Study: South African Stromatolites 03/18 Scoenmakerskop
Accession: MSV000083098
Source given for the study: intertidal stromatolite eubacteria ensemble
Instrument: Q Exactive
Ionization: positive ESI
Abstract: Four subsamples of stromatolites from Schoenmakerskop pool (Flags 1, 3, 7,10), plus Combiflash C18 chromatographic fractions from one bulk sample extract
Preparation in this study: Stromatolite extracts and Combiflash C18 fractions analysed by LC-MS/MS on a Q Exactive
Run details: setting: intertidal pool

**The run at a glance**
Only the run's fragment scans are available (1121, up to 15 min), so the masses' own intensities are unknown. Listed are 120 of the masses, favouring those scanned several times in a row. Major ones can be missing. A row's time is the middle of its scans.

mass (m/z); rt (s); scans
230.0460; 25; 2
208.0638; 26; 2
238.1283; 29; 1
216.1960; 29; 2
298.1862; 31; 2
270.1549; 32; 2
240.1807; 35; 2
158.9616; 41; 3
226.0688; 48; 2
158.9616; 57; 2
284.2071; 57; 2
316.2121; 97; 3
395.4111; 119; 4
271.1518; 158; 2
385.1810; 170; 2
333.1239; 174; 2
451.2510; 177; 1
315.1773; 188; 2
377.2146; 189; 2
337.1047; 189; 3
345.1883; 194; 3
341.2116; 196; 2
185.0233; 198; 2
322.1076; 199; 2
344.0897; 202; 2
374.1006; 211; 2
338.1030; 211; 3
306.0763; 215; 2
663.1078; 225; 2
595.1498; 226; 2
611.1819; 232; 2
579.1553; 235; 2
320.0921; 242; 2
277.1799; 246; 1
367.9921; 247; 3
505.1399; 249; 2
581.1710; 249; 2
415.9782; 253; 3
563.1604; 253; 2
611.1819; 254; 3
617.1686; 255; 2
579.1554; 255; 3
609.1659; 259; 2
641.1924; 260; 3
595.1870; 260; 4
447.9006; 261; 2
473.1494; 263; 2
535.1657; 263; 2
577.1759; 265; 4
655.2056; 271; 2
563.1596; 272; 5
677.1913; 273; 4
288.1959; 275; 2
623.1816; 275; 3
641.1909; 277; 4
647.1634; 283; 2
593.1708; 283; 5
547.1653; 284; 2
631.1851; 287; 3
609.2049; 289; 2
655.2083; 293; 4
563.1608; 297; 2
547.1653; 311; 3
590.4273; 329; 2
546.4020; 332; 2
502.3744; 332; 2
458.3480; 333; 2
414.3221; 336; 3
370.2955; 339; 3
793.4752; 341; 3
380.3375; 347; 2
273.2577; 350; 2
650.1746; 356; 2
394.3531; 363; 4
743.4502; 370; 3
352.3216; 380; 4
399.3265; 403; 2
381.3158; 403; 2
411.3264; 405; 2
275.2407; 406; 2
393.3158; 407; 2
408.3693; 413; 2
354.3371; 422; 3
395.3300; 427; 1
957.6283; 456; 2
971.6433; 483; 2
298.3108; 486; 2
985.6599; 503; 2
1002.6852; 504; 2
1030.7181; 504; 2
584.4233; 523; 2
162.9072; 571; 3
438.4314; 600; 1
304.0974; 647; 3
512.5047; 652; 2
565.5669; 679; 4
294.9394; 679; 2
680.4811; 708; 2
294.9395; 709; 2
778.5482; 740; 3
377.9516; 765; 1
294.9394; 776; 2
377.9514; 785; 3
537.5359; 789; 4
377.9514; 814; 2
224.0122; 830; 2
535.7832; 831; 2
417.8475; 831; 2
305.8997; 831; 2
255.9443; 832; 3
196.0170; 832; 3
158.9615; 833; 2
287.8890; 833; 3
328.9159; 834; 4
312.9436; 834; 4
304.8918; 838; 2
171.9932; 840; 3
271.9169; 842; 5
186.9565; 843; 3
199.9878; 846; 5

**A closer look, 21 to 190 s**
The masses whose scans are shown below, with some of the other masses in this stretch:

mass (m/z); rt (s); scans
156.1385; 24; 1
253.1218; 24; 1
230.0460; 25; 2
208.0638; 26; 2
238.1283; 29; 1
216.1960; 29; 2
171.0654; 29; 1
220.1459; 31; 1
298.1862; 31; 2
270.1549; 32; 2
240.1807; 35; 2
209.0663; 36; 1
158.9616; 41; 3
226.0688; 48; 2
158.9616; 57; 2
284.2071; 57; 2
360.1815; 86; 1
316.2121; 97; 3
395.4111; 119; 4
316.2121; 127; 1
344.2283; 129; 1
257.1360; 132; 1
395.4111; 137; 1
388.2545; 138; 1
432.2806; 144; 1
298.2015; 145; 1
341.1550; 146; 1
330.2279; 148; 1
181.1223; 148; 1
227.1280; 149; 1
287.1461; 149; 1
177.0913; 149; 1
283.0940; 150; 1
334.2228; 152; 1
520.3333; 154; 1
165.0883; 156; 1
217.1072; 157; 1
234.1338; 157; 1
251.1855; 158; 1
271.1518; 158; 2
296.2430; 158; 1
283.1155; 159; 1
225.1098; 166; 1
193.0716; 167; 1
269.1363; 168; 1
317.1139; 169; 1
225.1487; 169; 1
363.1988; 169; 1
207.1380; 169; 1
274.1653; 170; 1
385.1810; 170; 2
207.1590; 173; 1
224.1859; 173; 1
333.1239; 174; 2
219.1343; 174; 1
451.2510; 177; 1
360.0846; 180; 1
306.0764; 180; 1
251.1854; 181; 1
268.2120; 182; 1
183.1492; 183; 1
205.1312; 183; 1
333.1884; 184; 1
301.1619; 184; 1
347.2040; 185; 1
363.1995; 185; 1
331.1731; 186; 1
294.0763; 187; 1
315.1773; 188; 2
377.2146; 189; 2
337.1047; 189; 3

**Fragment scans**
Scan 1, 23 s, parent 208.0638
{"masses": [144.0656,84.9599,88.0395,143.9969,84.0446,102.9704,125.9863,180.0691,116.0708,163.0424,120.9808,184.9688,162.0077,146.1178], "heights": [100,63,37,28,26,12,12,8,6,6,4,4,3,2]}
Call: Ion formula probably C7H14NO4S+. Estimated probability 0.51.
Fragment ions:
  84.0446 = C4H6NO+
  88.0395 = C3H6NO2+
  116.0708 = C5H10NO2+ (C2H4O2S lost)
  125.9863 = CH4NO4S+ (C6H10 lost)
  144.0656 = C6H10NO3+ (CH4OS lost)
  163.0424 = C6H11O3S+ (CH3NO lost)
  180.0691 = C6H14NO3S+ (CO lost)

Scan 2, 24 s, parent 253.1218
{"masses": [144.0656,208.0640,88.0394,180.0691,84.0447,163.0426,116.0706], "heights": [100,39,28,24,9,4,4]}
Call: Ion formula probably C9H21N2O4S+. Estimated probability 0.68.
Fragment ions:
  84.0447 = C4H6NO+
  88.0394 = C3H6NO2+
  144.0656 = C6H10NO3+
  163.0426 = C6H11O3S+ (C3H10N2O lost)
  180.0691 = C6H14NO3S+ (C3H7NO lost)
  208.0640 = C7H14NO4S+ (C2H7N lost)

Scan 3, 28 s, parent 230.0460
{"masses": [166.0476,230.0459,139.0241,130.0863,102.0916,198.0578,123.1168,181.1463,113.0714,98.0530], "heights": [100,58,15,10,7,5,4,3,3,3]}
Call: Likely formula C7H13NO4S ([M+Na]+, ion C7H13NNaO4S+). Estimated probability 0.80.
Fragment ions:
  102.0916 = C5H12NO+
  130.0863 = C6H12NO2+ (CHNaO2S lost)
  166.0476 = C6H9NNaO3+ (CH4OS lost)
  230.0459 = C7H13NNaO4S+ (precursor)

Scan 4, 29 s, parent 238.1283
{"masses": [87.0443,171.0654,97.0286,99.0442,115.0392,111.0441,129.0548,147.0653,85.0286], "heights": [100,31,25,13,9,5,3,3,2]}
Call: Ion formula probably C9H20NO6+. Estimated probability 0.79.
Fragment ions:
  87.0443 = C4H7O2+
  97.0286 = C5H5O2+
  99.0442 = C5H7O2+
  111.0441 = C6H7O2+
  115.0392 = C5H7O3+
  171.0654 = C8H11O4+

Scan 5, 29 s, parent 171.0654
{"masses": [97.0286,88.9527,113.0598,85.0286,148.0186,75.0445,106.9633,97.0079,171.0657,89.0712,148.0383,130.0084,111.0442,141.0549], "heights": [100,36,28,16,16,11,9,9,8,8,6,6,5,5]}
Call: Ion formula C8H11O4+; adduct and structure open. Estimated probability 0.99.
Fragment ions:
  75.0445 = C3H7O2+ (C5H4O2 lost)
  85.0286 = C4H5O2+ (C4H6O2 lost)
  97.0286 = C5H5O2+ (C3H6O2 lost)
  111.0442 = C6H7O2+ (C2H4O2 lost)
  113.0598 = C6H9O2+ (C2H2O2 lost)
  141.0549 = C7H9O3+ (CH2O lost)
  171.0657 = C8H11O4+ (precursor)

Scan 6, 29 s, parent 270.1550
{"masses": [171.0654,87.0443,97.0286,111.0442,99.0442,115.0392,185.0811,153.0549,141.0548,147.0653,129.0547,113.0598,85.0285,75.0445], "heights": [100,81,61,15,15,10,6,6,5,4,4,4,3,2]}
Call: Likely formula C10H20O7 ([M+NH4]+, ion C10H24NO7+). Estimated probability 0.90.
Fragment ions:
  87.0443 = C4H7O2+
  97.0286 = C5H5O2+
  99.0442 = C5H7O2+
  111.0442 = C6H7O2+
  115.0392 = C5H7O3+
  129.0547 = C6H9O3+
  141.0548 = C7H9O3+
  147.0653 = C6H11O4+
  153.0549 = C8H9O3+
  171.0654 = C8H11O4+
  185.0811 = C9H13O4+

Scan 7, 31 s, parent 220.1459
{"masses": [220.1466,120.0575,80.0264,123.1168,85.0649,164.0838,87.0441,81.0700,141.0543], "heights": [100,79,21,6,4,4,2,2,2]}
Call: Likely formula C11H22ClNO ([M+H]+, ion C11H23ClNO+). Estimated probability 0.79. Likely class: Piperidines.
Ranked candidates for C11H22ClNO [M+H]+:
  CC1(C)CC(O)CC(C)(C)N1CCCl (in silico), p=0.18
  not listed, p=0.82
Fragment ions:
  80.0264 = C2H7ClN+
  85.0649 = C5H9O+
  120.0575 = C5H11ClN+
  123.1168 = C9H15+
  164.0838 = C7H15ClNO+ (C4H8 lost)
  220.1466 = C11H23ClNO+ (precursor)

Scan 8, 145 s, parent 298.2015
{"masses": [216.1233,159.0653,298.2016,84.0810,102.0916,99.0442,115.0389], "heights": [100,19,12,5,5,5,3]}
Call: Ion formula C16H28NO4+; adduct and structure open. Estimated probability 1.00.
Fragment ions:
  84.0810 = C5H10N+
  99.0442 = C5H7O2+
  102.0916 = C5H12NO+
  159.0653 = C7H11O4+
  216.1233 = C10H18NO4+ (C6H10 lost)
  298.2016 = C16H28NO4+ (precursor)

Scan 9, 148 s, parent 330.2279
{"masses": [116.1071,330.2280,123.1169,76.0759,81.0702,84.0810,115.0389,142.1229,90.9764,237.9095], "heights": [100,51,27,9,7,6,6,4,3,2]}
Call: Likely formula C17H31NO5 ([M+H]+, ion C17H32NO5+). Estimated probability 0.96.
Ranked candidates for C17H31NO5 [M+H]+:
  COCCN1C(C)(C)CC(OC(=O)CCCC(=O)O)CC1(C)C (in silico), p=0.09
  COCCN1C(C)(C)CC(OC(=O)CCC(=O)OC)CC1(C)C (in silico), p=0.06
  not listed, p=0.85
Fragment ions:
  76.0759 = C3H10NO+
  81.0702 = C6H9+
  84.0810 = C5H10N+
  115.0389 = C5H7O3+
  116.1071 = C6H14NO+
  123.1169 = C9H15+
  330.2280 = C17H32NO5+ (precursor)

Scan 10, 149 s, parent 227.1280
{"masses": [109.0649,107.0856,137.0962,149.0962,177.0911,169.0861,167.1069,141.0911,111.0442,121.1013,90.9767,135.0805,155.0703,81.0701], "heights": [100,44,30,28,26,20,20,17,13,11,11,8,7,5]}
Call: Ion formula C12H19O4+; adduct and structure open. Estimated probability 1.00.
Fragment ions:
  81.0701 = C6H9+
  107.0856 = C8H11+
  109.0649 = C7H9O+
  111.0442 = C6H7O2+
  121.1013 = C9H13+
  135.0805 = C9H11O+ (C3H8O3 lost)
  137.0962 = C9H13O+ (C3H6O3 lost)
  141.0911 = C8H13O2+ (C4H6O2 lost)
  149.0962 = C10H13O+ (C2H6O3 lost)
  155.0703 = C8H11O3+ (C4H8O lost)
  167.1069 = C10H15O2+ (C2H4O2 lost)
  169.0861 = C9H13O3+ (C3H6O lost)
  177.0911 = C11H13O2+

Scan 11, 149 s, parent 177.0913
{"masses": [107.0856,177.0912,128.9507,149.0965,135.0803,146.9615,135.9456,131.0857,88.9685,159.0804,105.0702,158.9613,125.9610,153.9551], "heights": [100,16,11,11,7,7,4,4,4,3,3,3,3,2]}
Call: Ion formula C11H13O2+; adduct and structure open. Estimated probability 1.00.
Ranked candidates for C11H12O2 [M+H]+:
  5,7-dimethyl-4H-chromen-3-one, Cc1cc(C)c2c(c1)OCC(=O)C2, p=0.05
  5,8-dimethyl-4H-chromen-3-one, Cc1ccc(C)c2c1CC(=O)CO2, p=0.04
  6-methyl-4-methylidene-2,3-dihydrochromen-7-ol, C=C1CCOc2cc(O)c(C)cc21, p=0.04
  not listed, p=0.87
Fragment ions:
  107.0856 = C8H11+ (C3H2O2 lost)
  135.0803 = C9H11O+ (C2H2O lost)
  149.0965 = C10H13O+ (CO lost)
  177.0912 = C11H13O2+ (precursor)

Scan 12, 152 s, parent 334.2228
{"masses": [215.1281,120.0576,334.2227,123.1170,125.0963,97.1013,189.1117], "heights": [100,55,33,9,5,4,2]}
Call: Ranked ion formulas (unconfirmed): C16H32NO6+ 0.90. Assuming C16H32NO6+: peaks explained: 215.1281 C11H19O4+, 125.0963 C8H13O+, 123.1170 C9H15+, 97.1013 C7H13+. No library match.

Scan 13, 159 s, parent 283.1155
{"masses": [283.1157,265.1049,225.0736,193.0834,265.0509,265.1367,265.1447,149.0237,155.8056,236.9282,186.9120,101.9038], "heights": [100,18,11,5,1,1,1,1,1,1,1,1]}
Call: Likely formula C12H20O6 ([M+Na]+, ion C12H20NaO6+). Estimated probability 0.88.
Fragment ions:
  149.0237 = C8H5O3+
  193.0834 = C9H14NaO3+ (C3H6O3 lost)
  225.0736 = C9H14NaO5+ (C3H6O lost)
  265.1049 = C12H18NaO5+ (H2O lost)
  283.1157 = C12H20NaO6+ (precursor)

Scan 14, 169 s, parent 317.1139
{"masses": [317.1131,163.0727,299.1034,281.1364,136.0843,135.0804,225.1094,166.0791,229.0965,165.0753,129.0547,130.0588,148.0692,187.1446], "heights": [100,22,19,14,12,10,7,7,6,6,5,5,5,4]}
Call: Neutral losses: H2O to 299.1034, HCl to 281.1364. By mass alone: 135.0804 C9H11O+, 129.0547 C6H9O3+. Formula: undetermined. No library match.

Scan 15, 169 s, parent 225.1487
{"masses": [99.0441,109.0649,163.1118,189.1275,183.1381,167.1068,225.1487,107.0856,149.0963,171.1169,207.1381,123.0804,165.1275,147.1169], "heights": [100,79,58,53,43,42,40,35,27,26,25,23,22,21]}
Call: Ion formula C13H21O3+; adduct and structure open. Estimated probability 1.00.
Fragment ions:
  99.0441 = C5H7O2+
  107.0856 = C8H11+
  109.0649 = C7H9O+
  123.0804 = C8H11O+
  147.1169 = C11H15+ (C2H6O3 lost)
  149.0963 = C10H13O+ (C3H8O2 lost)
  163.1118 = C11H15O+ (C2H6O2 lost)
  165.1275 = C11H17O+ (C2H4O2 lost)
  167.1068 = C10H15O2+ (C3H6O lost)
  171.1169 = C13H15+ (3 H2O lost)
  183.1381 = C11H19O2+ (C2H2O lost)
  189.1275 = C13H17O+ (2 H2O lost)
  207.1381 = C13H19O2+ (H2O lost)
  225.1487 = C13H21O3+ (precursor)

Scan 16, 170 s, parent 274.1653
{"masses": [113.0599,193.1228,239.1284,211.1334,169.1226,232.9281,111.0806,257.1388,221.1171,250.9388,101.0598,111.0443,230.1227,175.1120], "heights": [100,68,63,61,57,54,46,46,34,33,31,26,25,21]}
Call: Likely formula C13H20O5 ([M+NH4]+, ion C13H24NO5+). Estimated probability 0.95.
Ranked candidates for C13H20O5 [M+NH4]+:
  CC1CC(C)(C2OC(=O)C(C)C(O)C2C)OC1=O, p=0.37
  CC(=O)C1(C)CC2(O)CC(C)(C(C)=O)OC2(C)O1, p=0.08
  not listed, p=0.55
Fragment ions:
  101.0598 = C5H9O2+
  111.0443 = C6H7O2+
  111.0806 = C7H11O+
  113.0599 = C6H9O2+
  169.1226 = C10H17O2+
  175.1120 = C12H15O+
  193.1228 = C12H17O2+
  211.1334 = C12H19O3+ (CH5NO2 lost)
  221.1171 = C13H17O3+ (2 H2O + NH3 lost)
  239.1284 = C13H19O4+ (H2O + NH3 lost)
  257.1388 = C13H21O5+ (NH3 lost)

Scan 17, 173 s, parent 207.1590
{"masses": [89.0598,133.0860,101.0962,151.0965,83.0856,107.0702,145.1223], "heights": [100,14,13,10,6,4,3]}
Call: Ion formula C10H23O4+; adduct and structure open. Estimated probability 1.00.
Fragment ions:
  83.0856 = C6H11+
  89.0598 = C4H9O2+
  101.0962 = C6H13O+
  133.0860 = C6H13O3+ (C4H10O lost)
  151.0965 = C6H15O4+ (C4H8 lost)

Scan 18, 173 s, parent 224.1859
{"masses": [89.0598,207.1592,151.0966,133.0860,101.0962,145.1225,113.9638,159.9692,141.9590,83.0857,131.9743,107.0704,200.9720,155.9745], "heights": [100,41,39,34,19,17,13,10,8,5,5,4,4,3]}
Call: Triethylene glycol monobutyl ether, CCCCOCCOCCOCCO; C10H22O4, [M+NH4]+. No standard was run. Estimated probability 0.99. Likely class: Organooxygen compounds.
Ranked candidates for C10H22O4 [M+NH4]+:
  Triethylene glycol monobutyl ether, CCCCOCCOCCOCCO, p=0.99
  not listed, p=0.01
Fragment ions:
  83.0857 = C6H11+
  89.0598 = C4H9O2+
  101.0962 = C6H13O+
  107.0704 = C4H11O3+
  145.1225 = C8H17O2+
  151.0966 = C6H15O4+ (C4H11N lost)
  207.1592 = C10H23O4+ (NH3 lost)

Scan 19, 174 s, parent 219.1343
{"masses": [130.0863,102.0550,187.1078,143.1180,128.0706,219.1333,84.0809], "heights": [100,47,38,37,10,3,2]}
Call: Ion formula C9H19N2O4+; adduct and structure open. Estimated probability 0.98.
Fragment ions:
  102.0550 = C4H8NO2+
  128.0706 = C6H10NO2+ (C3H9NO2 lost)
  130.0863 = C6H12NO2+ (C3H7NO2 lost)
  143.1180 = C7H15N2O+ (C2H4O3 lost)
  187.1078 = C8H15N2O3+ (CH4O lost)
  219.1333 = C9H19N2O4+ (precursor)

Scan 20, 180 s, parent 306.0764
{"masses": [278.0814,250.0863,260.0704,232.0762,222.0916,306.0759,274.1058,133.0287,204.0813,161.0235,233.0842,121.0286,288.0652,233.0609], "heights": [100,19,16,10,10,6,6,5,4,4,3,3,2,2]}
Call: Likely formula C18H11NO4 ([M+H]+, ion C18H12NO4+). Estimated probability 0.92.
Fragment ions:
  133.0287 = C8H5O2+
  222.0916 = C15H12NO+ (C3O3 lost)
  232.0762 = C16H10NO+ (C2H2O3 lost)
  250.0863 = C16H12NO2+ (C2O2 lost)
  260.0704 = C17H10NO2+ (CH2O2 lost)
  278.0814 = C17H12NO3+ (CO lost)
  306.0759 = C18H12NO4+ (precursor)

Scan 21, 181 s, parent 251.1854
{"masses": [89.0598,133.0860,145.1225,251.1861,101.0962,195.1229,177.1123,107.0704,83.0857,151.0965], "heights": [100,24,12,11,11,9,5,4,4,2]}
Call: Tetraethyleneglycol monobutyl ether, C12H26O5, [M+H]+, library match (level 2). SMILES CCCCOCCOCCOCCOCCO.
Fragment ions:
  83.0857 = C6H11+
  89.0598 = C4H9O2+
  101.0962 = C6H13O+
  107.0704 = C4H11O3+
  133.0860 = C6H13O3+
  145.1225 = C8H17O2+
  151.0965 = C6H15O4+
  177.1123 = C8H17O4+ (C4H10O lost)
  195.1229 = C8H19O5+ (C4H8 lost)
  251.1861 = C12H27O5+ (precursor)

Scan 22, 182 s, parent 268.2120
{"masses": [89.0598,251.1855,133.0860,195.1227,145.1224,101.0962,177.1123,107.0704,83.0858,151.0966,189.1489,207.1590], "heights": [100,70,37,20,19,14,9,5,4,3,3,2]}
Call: Comes out with scan 21, and the two masses fit one molecule, C12H26O5, as [M+H]+ there and [M+NH4]+ here. Tetraethyleneglycol monobutyl ether, CCCCOCCOCCOCCOCCO; C12H26O5, [M+NH4]+. No standard was run. Estimated probability 0.92. Likely class: Organooxygen compounds.
Ranked candidates for C12H26O5 [M+NH4]+:
  Tetraethyleneglycol monobutyl ether, CCCCOCCOCCOCCOCCO, p=0.92
  not listed, p=0.08
Fragment ions:
  89.0598 = C4H9O2+
  101.0962 = C6H13O+
  107.0704 = C4H11O3+
  133.0860 = C6H13O3+
  145.1224 = C8H17O2+
  195.1227 = C8H19O5+ (C4H11N lost)
  251.1855 = C12H27O5+ (NH3 lost)

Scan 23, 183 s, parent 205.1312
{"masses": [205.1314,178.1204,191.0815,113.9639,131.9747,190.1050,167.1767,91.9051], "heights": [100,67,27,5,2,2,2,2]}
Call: Likely formula C10H18N2O ([M+Na]+, ion C10H18N2NaO+). Another ion of the same compound would help confirm this. Estimated probability 0.88.
Fragment ions:
  178.1204 = C9H17NNaO+ (HCN lost)
  205.1314 = C10H18N2NaO+ (precursor)

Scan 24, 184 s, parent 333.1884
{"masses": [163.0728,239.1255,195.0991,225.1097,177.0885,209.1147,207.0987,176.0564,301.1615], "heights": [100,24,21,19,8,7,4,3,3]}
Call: Likely formula C12H24N6O5 ([M+H]+, ion C12H25N6O5+). Estimated probability 0.97.
Ranked candidates for C12H24N6O5 [M+H]+:
  COCN(COC)c1nc(NCO)nc(N(COC)COC)n1, p=0.47
  COCNc1nc(N(CO)COC)nc(N(COC)COC)n1, p=0.30
  not listed, p=0.23
Fragment ions:
  163.0728 = C6H7N6+
  177.0885 = C7H9N6+
  239.1255 = C9H15N6O2+

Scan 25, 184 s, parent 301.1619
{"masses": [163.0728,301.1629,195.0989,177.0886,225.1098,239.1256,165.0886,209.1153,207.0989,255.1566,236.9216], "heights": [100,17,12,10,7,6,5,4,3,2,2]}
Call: Likely formula C11H20N6O4 ([M+H]+, ion C11H21N6O4+). Estimated probability 0.94.
Ranked candidates:
  COCNc1nc(N(CO)COC)nc(N(CO)COC)n1 as [M+H-H2O]+, p=0.18
  COCNc1nc(NC(C)=O)nc(N(COC)COC)n1 as [M+H]+, p=0.07
  COCN(CO)c1nc(NCO)nc(N(COC)COC)n1 as [M+H-H2O]+, p=0.06
  COCNc1nc(N(C)COC)nc(N(C=O)COC)n1 as [M+H]+, p=0.04
  not listed, p=0.65
Fragment ions:
  163.0728 = C6H7N6+
  165.0886 = C6H9N6+
  195.0989 = C7H11N6O+
  225.1098 = C8H13N6O2+ (C3H8O2 lost)
  239.1256 = C9H15N6O2+ (C2H6O2 lost)
  301.1629 = C11H21N6O4+ (precursor)

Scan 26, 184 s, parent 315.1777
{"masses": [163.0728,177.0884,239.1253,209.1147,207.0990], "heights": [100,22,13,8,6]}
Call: Ion formula C12H23N6O4+; adduct and structure open. Another ion of the same compound would help confirm this. Estimated probability 0.94.
Fragment ions:
  163.0728 = C6H7N6+
  209.1147 = C8H13N6O+
  239.1253 = C9H15N6O2+ (C3H8O2 lost)

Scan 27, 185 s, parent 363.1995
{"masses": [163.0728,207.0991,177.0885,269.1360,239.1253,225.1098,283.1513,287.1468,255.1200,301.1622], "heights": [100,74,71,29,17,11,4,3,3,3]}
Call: Likely formula C13H26N6O6 ([M+H]+, ion C13H27N6O6+). Estimated probability 0.94.
Ranked candidates for C13H26N6O6 [M+H]+:
  COCN(CO)c1nc(N(CO)COC)nc(N(COC)COC)n1, p=0.46
  COCN(COC)c1nc(N(CO)CO)nc(N(COC)COC)n1, p=0.23
  not listed, p=0.31
Fragment ions:
  163.0728 = C6H7N6+
  177.0885 = C7H9N6+
  269.1360 = C10H17N6O3+

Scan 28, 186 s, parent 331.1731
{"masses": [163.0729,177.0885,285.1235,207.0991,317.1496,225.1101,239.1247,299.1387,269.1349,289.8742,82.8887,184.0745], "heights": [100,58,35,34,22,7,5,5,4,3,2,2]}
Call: Ion formula probably C12H23N6O5+. Estimated probability 0.78.
Ranked candidates:
  COCN(COC)c1nc(NC=O)nc(N(COC)COC)n1 as [M+H]+, p=0.08
  COCN(CO)c1nc(N(CO)COC)nc(N(CO)COC)n1 as [M+H-H2O]+, p=0.06
  COCN(CO)c1nc(N(CO)CO)nc(N(COC)COC)n1 as [M+H-H2O]+, p=0.03
  not listed, p=0.83
Fragment ions:
  163.0729 = C6H7N6+
  177.0885 = C7H9N6+
  225.1101 = C8H13N6O2+
  239.1247 = C9H15N6O2+ (C3H8O3 lost)

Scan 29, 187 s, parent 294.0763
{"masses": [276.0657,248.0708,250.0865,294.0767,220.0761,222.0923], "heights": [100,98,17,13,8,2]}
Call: Likely formula C17H11NO4 ([M+H]+, ion C17H12NO4+). Estimated probability 0.95.
Ranked candidates for C17H11NO4 [M+H]+:
  2-[(3,4-dioxonaphthalen-1-yl)amino]benzoic acid, O=C1C=C(Nc2ccccc2C(=O)O)c2ccccc2C1=O, p=0.06
  3-phenylquinoline-2,4-dicarboxylic acid, O=C(O)c1nc2ccccc2c(C(=O)O)c1-c1ccccc1, p=0.04
  1-hydroxy-4-oxo-3-phenyliminonaphthalene-2-carboxylic acid, O=C(O)C1=C(O)c2ccccc2C(=O)C1=Nc1ccccc1, p=0.04
  2-[(1,4-dioxonaphthalen-2-yl)amino]benzoic acid, O=C(O)c1ccccc1NC1=CC(=O)c2ccccc2C1=O, p=0.03
  not listed, p=0.83
Fragment ions:
  220.0761 = C15H10NO+ (C2H2O3 lost)
  248.0708 = C16H10NO2+ (CH2O2 lost)
  250.0865 = C16H12NO2+ (CO2 lost)
  276.0657 = C17H10NO3+ (H2O lost)
  294.0767 = C17H12NO4+ (precursor)

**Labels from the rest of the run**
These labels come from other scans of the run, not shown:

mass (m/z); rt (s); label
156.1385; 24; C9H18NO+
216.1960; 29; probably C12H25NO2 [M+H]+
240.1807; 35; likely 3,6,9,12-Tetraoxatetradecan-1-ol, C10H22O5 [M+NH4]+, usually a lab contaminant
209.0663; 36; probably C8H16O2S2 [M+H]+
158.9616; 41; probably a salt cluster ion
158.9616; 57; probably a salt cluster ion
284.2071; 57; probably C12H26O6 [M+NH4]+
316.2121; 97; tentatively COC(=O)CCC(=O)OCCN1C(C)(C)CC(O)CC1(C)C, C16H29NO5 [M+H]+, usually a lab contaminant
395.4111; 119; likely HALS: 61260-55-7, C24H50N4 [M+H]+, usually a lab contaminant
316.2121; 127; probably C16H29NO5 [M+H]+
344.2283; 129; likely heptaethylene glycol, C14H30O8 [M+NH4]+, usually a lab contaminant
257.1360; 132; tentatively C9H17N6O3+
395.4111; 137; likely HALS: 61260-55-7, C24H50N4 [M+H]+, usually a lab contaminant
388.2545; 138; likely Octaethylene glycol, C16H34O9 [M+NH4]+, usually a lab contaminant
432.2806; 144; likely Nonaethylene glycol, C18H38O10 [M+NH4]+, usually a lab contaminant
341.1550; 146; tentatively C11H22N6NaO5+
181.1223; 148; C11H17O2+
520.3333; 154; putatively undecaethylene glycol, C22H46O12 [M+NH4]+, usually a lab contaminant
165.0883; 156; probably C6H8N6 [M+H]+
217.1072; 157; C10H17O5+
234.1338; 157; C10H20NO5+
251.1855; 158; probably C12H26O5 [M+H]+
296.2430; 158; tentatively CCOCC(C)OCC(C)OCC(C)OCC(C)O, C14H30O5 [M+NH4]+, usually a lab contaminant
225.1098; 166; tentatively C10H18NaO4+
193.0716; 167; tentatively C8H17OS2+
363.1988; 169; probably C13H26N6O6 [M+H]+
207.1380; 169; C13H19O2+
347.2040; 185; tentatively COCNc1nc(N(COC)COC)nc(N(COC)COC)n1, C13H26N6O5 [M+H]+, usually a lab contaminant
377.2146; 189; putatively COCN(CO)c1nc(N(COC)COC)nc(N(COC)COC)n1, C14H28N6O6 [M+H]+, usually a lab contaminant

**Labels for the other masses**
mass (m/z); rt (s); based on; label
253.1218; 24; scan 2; tentatively C9H21N2O4S+
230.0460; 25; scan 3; probably C7H13NO4S [M+Na]+
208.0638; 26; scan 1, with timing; probably [M+H]+ of the molecule that gives 230.0460 (C7H13NO4S)
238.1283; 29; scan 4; tentatively C9H20NO6+
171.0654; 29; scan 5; C8H11O4+
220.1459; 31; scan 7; probably C11H22ClNO [M+H]+
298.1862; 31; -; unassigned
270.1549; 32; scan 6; probably C10H20O7 [M+NH4]+
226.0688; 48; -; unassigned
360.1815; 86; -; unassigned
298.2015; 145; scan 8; C16H28NO4+
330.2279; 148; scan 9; probably C17H31NO5 [M+H]+
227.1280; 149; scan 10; C12H19O4+
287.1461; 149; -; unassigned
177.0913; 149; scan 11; C11H13O2+
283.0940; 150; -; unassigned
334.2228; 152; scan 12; unassigned
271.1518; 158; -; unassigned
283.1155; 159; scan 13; probably C12H20O6 [M+Na]+
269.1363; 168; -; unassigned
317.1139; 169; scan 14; unassigned
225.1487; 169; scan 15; C13H21O3+
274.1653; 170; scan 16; probably C13H20O5 [M+NH4]+
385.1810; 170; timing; probably [M+Na]+ of the molecule that gives 363.1988 (C13H26N6O6)
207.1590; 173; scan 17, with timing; probably [M+H]+ of the molecule that gives 224.1859 (Triethylene glycol monobutyl ether), usually a lab contaminant
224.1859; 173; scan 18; Triethylene glycol monobutyl ether, C10H22O4 [M+NH4]+, usually a lab contaminant
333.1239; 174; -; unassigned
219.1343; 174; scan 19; C9H19N2O4+
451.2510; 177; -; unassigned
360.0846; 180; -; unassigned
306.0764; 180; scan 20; probably C18H11NO4 [M+H]+
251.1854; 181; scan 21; putatively Tetraethyleneglycol monobutyl ether, C12H26O5 [M+H]+, usually a lab contaminant
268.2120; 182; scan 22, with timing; probably [M+NH4]+ of the molecule that gives 251.1854 (putatively Tetraethyleneglycol monobutyl ether), usually a lab contaminant
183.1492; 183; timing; probably [M+H]+ of the molecule that gives 205.1312 (C10H18N2O)
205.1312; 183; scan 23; probably C10H18N2O [M+Na]+
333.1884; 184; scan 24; probably C12H24N6O5 [M+H]+
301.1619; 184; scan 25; probably C11H20N6O4 [M+H]+
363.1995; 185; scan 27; probably C13H26N6O6 [M+H]+
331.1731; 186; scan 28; tentatively C12H23N6O5+
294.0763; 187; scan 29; probably C17H11NO4 [M+H]+
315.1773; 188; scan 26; probably C12H23N6O4+
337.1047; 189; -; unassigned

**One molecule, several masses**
- At 25 s, 2 masses probably come from one molecule, C7H13NO4S: 230.0460 [M+Na]+ and 208.0638 [M+H]+.
- At 169 s, 2 masses probably come from one molecule, C13H26N6O6: 363.1988 [M+H]+ and 385.1810 [M+Na]+.
- At 173 s, 2 masses probably come from one molecule, Triethylene glycol monobutyl ether (C10H22O4), usually a lab contaminant: 224.1859 [M+NH4]+ and 207.1590 [M+H]+.
- At 181 s, 2 masses probably come from one molecule, putatively Tetraethyleneglycol monobutyl ether (C12H26O5), usually a lab contaminant: 251.1854 [M+H]+ and 268.2120 [M+NH4]+.
- At 183 s, 2 masses probably come from one molecule, C10H18N2O: 205.1312 [M+Na]+ and 183.1492 [M+H]+.